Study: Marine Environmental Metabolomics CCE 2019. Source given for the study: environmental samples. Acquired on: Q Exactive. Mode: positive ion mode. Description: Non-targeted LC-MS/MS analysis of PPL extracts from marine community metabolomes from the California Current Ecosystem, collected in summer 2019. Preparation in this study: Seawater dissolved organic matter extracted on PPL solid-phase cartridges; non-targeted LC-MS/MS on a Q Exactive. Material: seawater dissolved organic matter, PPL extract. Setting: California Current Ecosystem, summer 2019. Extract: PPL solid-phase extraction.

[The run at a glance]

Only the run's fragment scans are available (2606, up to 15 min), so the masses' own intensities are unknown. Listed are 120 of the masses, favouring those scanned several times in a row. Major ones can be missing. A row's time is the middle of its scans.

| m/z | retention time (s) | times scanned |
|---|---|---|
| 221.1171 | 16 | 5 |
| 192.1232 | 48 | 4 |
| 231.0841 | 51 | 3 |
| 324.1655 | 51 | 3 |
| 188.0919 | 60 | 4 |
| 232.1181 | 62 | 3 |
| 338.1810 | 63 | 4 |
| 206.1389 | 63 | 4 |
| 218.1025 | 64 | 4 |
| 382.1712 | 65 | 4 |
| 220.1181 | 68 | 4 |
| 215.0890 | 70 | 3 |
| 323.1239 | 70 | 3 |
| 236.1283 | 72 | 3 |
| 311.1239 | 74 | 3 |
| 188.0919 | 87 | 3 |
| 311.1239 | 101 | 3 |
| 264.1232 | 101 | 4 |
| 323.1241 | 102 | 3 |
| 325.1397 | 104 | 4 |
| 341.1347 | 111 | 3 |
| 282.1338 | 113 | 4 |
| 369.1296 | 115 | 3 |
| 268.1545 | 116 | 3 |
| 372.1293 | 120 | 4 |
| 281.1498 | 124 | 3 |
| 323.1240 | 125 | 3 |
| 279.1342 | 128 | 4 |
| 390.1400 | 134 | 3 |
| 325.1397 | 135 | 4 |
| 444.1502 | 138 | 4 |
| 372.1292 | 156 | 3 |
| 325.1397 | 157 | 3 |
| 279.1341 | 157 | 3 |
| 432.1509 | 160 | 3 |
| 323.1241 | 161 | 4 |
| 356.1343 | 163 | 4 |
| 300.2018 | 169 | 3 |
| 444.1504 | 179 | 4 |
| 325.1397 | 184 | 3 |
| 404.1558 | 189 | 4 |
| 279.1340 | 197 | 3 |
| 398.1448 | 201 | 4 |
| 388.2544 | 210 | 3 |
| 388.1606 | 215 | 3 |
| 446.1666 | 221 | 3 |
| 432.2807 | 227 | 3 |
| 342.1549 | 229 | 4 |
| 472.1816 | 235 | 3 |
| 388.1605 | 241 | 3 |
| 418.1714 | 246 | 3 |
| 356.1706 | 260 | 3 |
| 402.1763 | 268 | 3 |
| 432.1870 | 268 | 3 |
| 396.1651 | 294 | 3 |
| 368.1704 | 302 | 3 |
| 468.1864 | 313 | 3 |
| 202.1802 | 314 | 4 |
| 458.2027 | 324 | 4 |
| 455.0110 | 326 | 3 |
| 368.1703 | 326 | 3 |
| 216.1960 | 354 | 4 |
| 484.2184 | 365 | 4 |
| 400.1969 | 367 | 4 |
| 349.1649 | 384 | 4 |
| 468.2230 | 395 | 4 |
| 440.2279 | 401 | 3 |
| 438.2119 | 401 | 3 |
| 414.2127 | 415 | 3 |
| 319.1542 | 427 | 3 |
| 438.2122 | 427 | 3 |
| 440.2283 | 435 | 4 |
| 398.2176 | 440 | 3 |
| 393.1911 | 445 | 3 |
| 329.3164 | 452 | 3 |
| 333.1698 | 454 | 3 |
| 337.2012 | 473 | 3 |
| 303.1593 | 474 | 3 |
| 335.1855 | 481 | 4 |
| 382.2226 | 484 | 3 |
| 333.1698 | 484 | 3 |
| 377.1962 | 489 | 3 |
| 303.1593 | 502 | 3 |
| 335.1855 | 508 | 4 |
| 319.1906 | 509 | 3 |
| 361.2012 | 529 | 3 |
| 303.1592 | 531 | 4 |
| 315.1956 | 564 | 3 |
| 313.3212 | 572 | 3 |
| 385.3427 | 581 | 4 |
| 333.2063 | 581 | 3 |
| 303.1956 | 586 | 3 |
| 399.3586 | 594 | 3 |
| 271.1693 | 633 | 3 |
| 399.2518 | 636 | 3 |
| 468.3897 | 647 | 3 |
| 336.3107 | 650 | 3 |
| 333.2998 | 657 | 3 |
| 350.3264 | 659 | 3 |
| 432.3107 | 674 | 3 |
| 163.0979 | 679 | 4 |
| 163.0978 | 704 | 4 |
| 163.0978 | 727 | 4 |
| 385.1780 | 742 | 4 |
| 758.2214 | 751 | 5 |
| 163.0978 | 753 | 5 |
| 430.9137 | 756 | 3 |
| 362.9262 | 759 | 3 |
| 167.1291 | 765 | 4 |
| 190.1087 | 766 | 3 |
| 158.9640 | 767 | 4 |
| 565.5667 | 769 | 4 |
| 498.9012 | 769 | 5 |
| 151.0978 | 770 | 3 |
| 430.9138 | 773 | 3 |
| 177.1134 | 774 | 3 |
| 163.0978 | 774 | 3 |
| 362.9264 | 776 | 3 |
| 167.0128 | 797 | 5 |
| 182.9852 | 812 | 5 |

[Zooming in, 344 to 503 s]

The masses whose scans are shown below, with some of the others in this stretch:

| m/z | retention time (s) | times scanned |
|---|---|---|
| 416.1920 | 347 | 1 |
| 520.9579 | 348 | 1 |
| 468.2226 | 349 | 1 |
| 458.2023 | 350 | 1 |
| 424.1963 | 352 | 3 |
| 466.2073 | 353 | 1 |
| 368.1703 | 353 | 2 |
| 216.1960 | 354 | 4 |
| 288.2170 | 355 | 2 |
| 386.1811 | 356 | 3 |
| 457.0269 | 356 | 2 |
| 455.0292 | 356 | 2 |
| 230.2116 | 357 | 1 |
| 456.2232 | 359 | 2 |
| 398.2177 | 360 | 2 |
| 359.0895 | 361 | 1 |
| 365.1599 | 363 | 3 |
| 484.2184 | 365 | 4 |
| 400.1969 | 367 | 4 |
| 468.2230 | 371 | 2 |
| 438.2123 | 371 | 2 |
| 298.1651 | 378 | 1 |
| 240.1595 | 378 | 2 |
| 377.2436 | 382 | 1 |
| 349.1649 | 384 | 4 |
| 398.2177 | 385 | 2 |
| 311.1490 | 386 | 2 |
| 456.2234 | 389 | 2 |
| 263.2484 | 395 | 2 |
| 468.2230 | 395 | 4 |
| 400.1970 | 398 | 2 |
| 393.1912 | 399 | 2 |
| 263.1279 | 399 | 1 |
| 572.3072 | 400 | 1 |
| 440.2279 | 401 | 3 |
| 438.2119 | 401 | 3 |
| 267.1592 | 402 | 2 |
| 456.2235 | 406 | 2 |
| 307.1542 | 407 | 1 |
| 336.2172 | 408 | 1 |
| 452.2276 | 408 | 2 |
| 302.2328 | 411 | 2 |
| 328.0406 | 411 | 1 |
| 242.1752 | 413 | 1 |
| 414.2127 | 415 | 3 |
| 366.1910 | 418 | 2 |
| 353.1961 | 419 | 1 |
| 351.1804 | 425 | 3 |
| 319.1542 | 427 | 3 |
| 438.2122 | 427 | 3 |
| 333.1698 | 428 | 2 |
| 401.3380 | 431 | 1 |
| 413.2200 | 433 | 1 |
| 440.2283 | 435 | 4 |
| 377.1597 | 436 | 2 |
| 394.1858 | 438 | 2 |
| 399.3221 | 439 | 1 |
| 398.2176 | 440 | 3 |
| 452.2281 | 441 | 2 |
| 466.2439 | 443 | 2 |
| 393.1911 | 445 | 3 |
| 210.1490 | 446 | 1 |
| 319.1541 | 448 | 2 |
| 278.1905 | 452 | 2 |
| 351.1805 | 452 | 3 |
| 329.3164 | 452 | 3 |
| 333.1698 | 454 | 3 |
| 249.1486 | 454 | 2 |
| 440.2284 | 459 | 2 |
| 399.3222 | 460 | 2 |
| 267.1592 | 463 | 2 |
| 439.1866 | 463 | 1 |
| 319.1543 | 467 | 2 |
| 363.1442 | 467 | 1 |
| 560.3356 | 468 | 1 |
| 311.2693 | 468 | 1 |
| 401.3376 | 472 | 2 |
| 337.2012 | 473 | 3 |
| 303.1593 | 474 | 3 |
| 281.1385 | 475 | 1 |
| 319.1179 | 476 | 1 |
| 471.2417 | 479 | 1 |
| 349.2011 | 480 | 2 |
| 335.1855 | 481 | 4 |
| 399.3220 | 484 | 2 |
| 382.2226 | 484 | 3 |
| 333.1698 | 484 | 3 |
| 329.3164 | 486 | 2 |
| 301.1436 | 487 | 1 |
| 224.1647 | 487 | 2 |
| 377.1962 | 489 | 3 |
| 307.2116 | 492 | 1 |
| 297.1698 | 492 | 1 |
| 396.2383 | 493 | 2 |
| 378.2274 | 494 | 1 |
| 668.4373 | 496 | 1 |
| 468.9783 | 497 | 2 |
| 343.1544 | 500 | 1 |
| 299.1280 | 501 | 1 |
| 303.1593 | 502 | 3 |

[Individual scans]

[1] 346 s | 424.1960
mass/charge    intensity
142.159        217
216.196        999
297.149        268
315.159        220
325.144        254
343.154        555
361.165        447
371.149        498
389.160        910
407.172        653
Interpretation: Precursor loses H2O + NH3 to 389.160. Fragment formulas: 407.172 C21H27O8+, 389.160 C21H25O7+, 371.149 C21H23O6+, 343.154 C20H23O5+. Ion formula C21H30NO8+; adduct and structure open.

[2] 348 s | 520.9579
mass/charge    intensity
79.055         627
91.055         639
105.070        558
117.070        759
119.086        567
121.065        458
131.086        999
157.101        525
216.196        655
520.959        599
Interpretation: Low-mass fragments fit 131.086 C10H11+, 119.086 C9H11+, 117.070 C9H9+, 91.055 C7H7+, 79.055 C6H7+. Possible markers: 91.055 (benzyl or tropylium).

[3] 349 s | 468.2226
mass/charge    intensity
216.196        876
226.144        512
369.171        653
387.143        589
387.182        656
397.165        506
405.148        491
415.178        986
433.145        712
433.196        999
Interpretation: Peaks explained: 387.182 C22H27O6+, 369.171 C22H25O5+, 216.196 C12H26NO2+. Ion formula C23H34NO9+; adduct and structure open.

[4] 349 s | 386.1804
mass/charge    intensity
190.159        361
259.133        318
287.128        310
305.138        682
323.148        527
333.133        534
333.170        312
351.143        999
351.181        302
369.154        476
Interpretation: Precursor loses NH3 to 369.154. Ion formula C18H28NO8+; adduct and structure open.

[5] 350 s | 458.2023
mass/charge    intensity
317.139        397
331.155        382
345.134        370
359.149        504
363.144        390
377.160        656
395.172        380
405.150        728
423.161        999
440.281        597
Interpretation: Ion formula C21H32NO10+; adduct and structure open.

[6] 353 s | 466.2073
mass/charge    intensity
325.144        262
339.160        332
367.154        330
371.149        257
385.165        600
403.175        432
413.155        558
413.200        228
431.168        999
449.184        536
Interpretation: Fragments: 403.175 C22H27O7+, 385.165 C22H25O6+, 371.149 C21H23O6+, 339.160 C21H23O4+, 325.144 C20H21O4+. C23H32NO9+; most likely C23H28O9 as [M+NH4]+. No structure assigned.

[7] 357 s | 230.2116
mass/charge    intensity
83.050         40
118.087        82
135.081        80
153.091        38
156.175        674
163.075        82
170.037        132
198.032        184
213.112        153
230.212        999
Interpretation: Assigned ions: 156.175 C10H22N+, 118.087 C5H12NO2+, 83.050 C5H7O+. C13H28NO2+; most likely C13H27NO2 as [M+H]+. No structure assigned.

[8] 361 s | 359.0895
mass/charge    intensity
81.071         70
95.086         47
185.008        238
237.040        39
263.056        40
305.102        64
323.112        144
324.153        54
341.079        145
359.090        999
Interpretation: Precursor loses H2O to 341.079. Fragment formulas: 341.079 C17H18KO5+, 305.102 C16H17O6+, 263.056 C13H11O6+, 185.008 C7H5O6+, 95.086 C7H11+, 81.071 C6H9+. Ion formula probably C17H20KO6+.

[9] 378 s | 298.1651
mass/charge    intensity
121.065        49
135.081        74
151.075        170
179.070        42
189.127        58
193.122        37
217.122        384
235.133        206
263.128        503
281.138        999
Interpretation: Fragment formulas: 281.138 C15H21O5+, 263.128 C15H19O4+, 235.133 C14H19O3+, 217.122 C14H17O2+, 151.075 C9H11O2+, 135.081 C9H11O+. C15H24NO5+; most likely C15H20O5 as [M+NH4]+. No structure assigned.

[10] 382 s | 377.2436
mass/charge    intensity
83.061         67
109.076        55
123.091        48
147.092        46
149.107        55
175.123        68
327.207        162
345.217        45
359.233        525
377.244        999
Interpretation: C21H33N2O4+; most likely C21H32N2O4 as [M+H]+. No structure assigned.

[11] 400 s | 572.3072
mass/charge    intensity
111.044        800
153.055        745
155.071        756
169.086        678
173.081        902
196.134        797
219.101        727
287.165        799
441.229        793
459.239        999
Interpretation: Fragments: 459.239 C26H35O7+, 173.081 C8H13O4+. Ion formula C28H46NO11+; adduct and structure open.

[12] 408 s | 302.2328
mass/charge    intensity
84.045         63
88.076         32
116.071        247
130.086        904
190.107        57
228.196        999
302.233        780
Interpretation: Assigned product ions: 228.196 C13H26NO2+, 130.086 C6H12NO2+, 116.071 C5H10NO2+. Ion formula C16H32NO4+; adduct and structure open.

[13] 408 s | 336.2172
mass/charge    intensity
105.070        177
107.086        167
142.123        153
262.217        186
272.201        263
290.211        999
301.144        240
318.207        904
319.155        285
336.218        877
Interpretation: Peaks explained: 318.207 C19H28NO3+, 290.211 C18H28NO2+. Ion formula C19H30NO4+; adduct and structure open.

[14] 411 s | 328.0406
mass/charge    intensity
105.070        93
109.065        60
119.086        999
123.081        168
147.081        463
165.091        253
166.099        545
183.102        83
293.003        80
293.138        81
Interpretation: Low-mass fragments fit 123.081 C8H11O+, 119.086 C9H11+, 109.065 C7H9O+, 105.070 C8H9+. Candidate ion formulas, none certain: C14H15ClNO4S+, score 0.40.

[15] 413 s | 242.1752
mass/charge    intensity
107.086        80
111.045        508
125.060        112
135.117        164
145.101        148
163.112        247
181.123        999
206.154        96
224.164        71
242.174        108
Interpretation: Ion formula C13H24NO3+; adduct and structure open.

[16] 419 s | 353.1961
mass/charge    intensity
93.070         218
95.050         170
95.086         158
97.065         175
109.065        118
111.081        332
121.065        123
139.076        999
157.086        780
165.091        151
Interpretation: Fragments: 139.076 C8H11O2+, 111.081 C7H11O+, 93.070 C7H9+. C19H29O6+; most likely C19H28O6 as [M+H]+. No structure assigned.

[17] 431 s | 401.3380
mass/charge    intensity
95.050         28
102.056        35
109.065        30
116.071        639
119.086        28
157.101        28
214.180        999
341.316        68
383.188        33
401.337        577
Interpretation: C22H45N2O4+; most likely C22H44N2O4 as [M+H]+. No structure assigned.

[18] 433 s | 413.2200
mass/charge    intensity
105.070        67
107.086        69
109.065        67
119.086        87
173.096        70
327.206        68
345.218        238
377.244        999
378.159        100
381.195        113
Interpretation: Precursor loses CH4O to 381.195, HCl to 377.244. Low-mass fragments fit 119.086 C9H11+, 109.065 C7H9O+, 107.086 C8H11+, 105.070 C8H9+.

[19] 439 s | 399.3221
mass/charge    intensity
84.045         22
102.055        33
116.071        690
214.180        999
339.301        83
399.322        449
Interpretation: Ion formula probably C22H43N2O4+.

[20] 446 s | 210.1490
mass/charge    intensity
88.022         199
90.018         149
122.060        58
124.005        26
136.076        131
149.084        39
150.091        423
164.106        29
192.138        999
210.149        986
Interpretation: C12H20NO2+; most likely C12H19NO2 as [M+H]+. No structure assigned.

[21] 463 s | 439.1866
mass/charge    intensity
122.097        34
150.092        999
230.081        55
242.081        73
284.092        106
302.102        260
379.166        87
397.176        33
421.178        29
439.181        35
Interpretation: Ion formula probably C24H27N2O6+.

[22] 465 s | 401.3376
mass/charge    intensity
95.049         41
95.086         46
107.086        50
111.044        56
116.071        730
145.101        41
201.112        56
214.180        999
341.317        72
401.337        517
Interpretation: C22H45N2O4+; most likely C22H44N2O4 as [M+H]+. No structure assigned.

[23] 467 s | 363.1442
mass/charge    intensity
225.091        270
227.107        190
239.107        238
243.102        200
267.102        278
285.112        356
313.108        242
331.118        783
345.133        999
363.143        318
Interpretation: Ion formula C19H23O7+; adduct and structure open.

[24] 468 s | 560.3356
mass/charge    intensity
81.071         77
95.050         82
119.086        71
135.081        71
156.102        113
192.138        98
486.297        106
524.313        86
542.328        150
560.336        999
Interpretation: Low-mass fragments fit 156.102 C8H14NO2+, 135.081 C9H11O+, 119.086 C9H11+, 95.050 C6H7O+, 81.071 C6H9+.

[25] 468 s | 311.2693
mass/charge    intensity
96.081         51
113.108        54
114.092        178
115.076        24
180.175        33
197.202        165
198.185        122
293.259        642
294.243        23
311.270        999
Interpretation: Ion formula C18H35N2O2+; adduct and structure open.
Possible structures for C18H34N2O2 [M+H]+ (probability):
1,8-diazacycloicosane-2,9-dione, O=C1CCCCCCCCCCCNC(=O)CCCCCN1, p=0.43
none of these, p=0.57

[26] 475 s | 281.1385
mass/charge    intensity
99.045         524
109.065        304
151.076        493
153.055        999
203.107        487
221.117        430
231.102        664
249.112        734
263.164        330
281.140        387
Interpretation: C15H21O5+; most likely C15H20O5 as [M+H]+. No structure assigned.

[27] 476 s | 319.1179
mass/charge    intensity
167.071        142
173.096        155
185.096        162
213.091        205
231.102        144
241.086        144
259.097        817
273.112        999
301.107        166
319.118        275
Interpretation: Fragment formulas: 273.112 C16H17O4+, 259.097 C15H15O4+, 213.091 C14H13O2+. C17H19O6+; most likely C17H18O6 as [M+H]+. No structure assigned.

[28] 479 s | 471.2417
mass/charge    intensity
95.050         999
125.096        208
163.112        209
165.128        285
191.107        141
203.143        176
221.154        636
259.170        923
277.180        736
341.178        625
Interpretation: Low-mass fragments fit 165.128 C11H17O+, 163.112 C11H15O+, 125.096 C8H13O+, 95.050 C6H7O+. Candidate ion formulas, none certain: C24H39O7S+, score 0.69. The first would be C24H38O7S as [M+H]+.

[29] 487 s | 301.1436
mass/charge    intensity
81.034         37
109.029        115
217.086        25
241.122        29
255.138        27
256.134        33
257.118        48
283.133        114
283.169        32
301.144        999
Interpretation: Ion formula C18H21O4+; adduct and structure open.

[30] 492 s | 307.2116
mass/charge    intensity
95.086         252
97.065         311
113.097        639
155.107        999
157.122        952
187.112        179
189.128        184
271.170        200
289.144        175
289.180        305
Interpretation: Assigned ions: 157.122 C9H17O2+, 155.107 C9H15O2+, 113.097 C7H13O+. C15H31O6+; most likely C15H30O6 as [M+H]+. No structure assigned. Likely class: Fatty Acyls.
Possible structures for C15H30O6 [M+H]+ (probability):
2-[2-[2-(2-hydroxyethoxy)ethoxy]ethoxy]ethyl heptanoate, CCCCCCC(=O)OCCOCCOCCOCCO, p=0.44
none of these, p=0.56

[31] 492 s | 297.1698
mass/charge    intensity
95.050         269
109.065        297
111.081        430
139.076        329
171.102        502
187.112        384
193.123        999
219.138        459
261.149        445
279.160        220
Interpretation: Peaks explained: 261.149 C16H21O3+, 219.138 C14H19O2+, 193.123 C12H17O2+, 187.112 C13H15O+, 171.102 C9H15O3+, 111.081 C7H11O+. C16H25O5+; most likely C16H24O5 as [M+H]+. No structure assigned.

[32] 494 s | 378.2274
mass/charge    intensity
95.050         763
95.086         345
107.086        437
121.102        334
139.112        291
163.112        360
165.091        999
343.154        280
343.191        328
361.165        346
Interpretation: Ion formula C21H32NO5+; adduct and structure open.

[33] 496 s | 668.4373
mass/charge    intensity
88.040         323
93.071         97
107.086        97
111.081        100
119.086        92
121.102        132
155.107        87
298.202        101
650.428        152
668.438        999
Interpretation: Ion formula C36H62NO10+; adduct and structure open.

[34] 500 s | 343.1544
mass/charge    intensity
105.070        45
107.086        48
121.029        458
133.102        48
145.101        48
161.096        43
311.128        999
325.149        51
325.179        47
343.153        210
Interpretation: Ion formula C20H23O5+; adduct and structure open.

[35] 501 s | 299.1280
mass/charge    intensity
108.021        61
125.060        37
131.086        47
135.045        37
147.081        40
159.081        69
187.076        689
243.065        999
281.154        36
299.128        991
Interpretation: Ion formula C18H19O4+; adduct and structure open.

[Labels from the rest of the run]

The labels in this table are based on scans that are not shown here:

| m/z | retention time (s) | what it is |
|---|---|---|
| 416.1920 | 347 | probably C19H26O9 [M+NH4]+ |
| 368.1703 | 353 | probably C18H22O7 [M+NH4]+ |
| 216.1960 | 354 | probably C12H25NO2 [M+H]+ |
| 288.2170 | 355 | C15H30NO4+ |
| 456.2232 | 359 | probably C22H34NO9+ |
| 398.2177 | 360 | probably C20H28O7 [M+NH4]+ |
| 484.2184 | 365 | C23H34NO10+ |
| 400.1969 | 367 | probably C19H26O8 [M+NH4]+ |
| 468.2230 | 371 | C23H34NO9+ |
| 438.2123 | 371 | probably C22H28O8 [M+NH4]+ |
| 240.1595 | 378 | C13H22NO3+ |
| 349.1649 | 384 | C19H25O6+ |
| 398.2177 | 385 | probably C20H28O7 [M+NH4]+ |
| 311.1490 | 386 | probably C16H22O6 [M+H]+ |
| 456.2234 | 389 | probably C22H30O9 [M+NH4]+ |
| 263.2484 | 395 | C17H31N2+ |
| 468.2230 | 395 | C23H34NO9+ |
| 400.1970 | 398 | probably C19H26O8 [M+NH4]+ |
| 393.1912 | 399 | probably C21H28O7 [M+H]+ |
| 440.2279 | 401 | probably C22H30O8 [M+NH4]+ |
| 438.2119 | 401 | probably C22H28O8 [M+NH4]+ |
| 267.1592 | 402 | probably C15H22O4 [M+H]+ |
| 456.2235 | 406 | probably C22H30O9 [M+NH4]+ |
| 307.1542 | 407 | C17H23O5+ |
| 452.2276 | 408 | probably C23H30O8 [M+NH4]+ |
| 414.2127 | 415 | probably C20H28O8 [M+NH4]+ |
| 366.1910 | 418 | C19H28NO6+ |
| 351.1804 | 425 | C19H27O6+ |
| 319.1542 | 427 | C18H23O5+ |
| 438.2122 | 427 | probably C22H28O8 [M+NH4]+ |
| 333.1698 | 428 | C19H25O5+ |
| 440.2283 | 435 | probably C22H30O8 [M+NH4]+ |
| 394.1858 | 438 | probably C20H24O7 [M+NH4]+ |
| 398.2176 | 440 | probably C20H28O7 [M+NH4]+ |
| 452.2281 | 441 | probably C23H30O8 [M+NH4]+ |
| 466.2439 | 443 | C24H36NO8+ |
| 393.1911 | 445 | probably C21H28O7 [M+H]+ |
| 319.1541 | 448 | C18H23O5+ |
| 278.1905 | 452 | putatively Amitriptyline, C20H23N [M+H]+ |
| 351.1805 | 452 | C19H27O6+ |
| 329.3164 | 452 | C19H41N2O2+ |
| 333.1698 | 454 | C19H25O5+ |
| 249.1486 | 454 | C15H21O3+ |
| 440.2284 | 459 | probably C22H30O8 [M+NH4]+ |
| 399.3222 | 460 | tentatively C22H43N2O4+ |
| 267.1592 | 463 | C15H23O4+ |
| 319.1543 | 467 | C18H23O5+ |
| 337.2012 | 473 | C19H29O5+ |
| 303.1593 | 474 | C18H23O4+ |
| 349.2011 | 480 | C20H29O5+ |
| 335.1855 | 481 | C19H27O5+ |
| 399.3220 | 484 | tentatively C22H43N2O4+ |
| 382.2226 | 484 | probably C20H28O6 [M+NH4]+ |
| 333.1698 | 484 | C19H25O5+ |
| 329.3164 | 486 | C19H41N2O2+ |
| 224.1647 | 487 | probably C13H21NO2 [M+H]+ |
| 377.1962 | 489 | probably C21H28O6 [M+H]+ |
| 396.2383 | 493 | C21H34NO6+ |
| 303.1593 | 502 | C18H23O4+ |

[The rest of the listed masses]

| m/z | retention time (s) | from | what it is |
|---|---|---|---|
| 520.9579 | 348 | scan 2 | unassigned |
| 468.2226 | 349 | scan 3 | C23H34NO9+ |
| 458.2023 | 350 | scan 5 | C21H32NO10+ |
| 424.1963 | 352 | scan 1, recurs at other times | C21H30NO8+ (perhaps background, or a peak's tail) |
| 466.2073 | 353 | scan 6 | probably C23H28O9 [M+NH4]+ |
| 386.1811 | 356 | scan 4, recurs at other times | probably C18H28NO8+ (perhaps background, or a peak's tail) |
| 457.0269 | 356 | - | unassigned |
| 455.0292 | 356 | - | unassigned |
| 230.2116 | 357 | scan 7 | probably C13H27NO2 [M+H]+ |
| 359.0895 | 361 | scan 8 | tentatively C17H20KO6+ |
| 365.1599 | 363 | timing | probably [M+H-H2O]+ of the molecule that gives 400.1969 (C19H26O8) |
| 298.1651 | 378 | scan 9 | probably C15H20O5 [M+NH4]+ |
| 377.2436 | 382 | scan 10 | probably C21H32N2O4 [M+H]+ |
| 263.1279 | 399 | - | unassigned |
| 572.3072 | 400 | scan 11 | C28H46NO11+ |
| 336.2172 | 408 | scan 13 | C19H30NO4+ |
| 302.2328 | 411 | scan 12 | C16H32NO4+ |
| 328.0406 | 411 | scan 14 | unassigned |
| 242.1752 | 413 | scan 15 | C13H24NO3+ |
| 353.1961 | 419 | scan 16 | probably C19H28O6 [M+H]+ |
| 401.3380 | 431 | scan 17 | probably C22H44N2O4 [M+H]+ |
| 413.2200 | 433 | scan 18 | unassigned |
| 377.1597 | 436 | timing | probably [M+H]+ of the molecule that gives 394.1858 (C20H24O7) |
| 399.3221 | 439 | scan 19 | tentatively C22H43N2O4+ |
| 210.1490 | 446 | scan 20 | probably C12H19NO2 [M+H]+ |
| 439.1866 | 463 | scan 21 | tentatively C24H27N2O6+ |
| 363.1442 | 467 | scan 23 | C19H23O7+ |
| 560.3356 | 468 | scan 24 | unassigned |
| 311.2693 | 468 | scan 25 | C18H35N2O2+ |
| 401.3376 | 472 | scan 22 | probably C22H44N2O4 [M+H]+ |
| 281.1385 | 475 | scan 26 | probably C15H20O5 [M+H]+ |
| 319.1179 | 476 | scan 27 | probably C17H18O6 [M+H]+ |
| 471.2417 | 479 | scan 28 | unassigned |
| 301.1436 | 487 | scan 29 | C18H21O4+ |
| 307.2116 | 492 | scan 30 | probably C15H30O6 [M+H]+ |
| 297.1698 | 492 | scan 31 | probably C16H24O5 [M+H]+ |
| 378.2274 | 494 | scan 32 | C21H32NO5+ |
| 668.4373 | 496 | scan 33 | C36H62NO10+ |
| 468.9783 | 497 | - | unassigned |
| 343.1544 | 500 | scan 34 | C20H23O5+ |
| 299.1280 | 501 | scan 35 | C18H19O4+ |

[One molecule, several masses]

- At 367 s, 2 masses probably come from one molecule, C19H26O8: 400.1969 [M+NH4]+ and 365.1599 [M+H-H2O]+.
- At 438 s, 2 masses probably come from one molecule, C20H24O7: 394.1858 [M+NH4]+ and 377.1597 [M+H]+.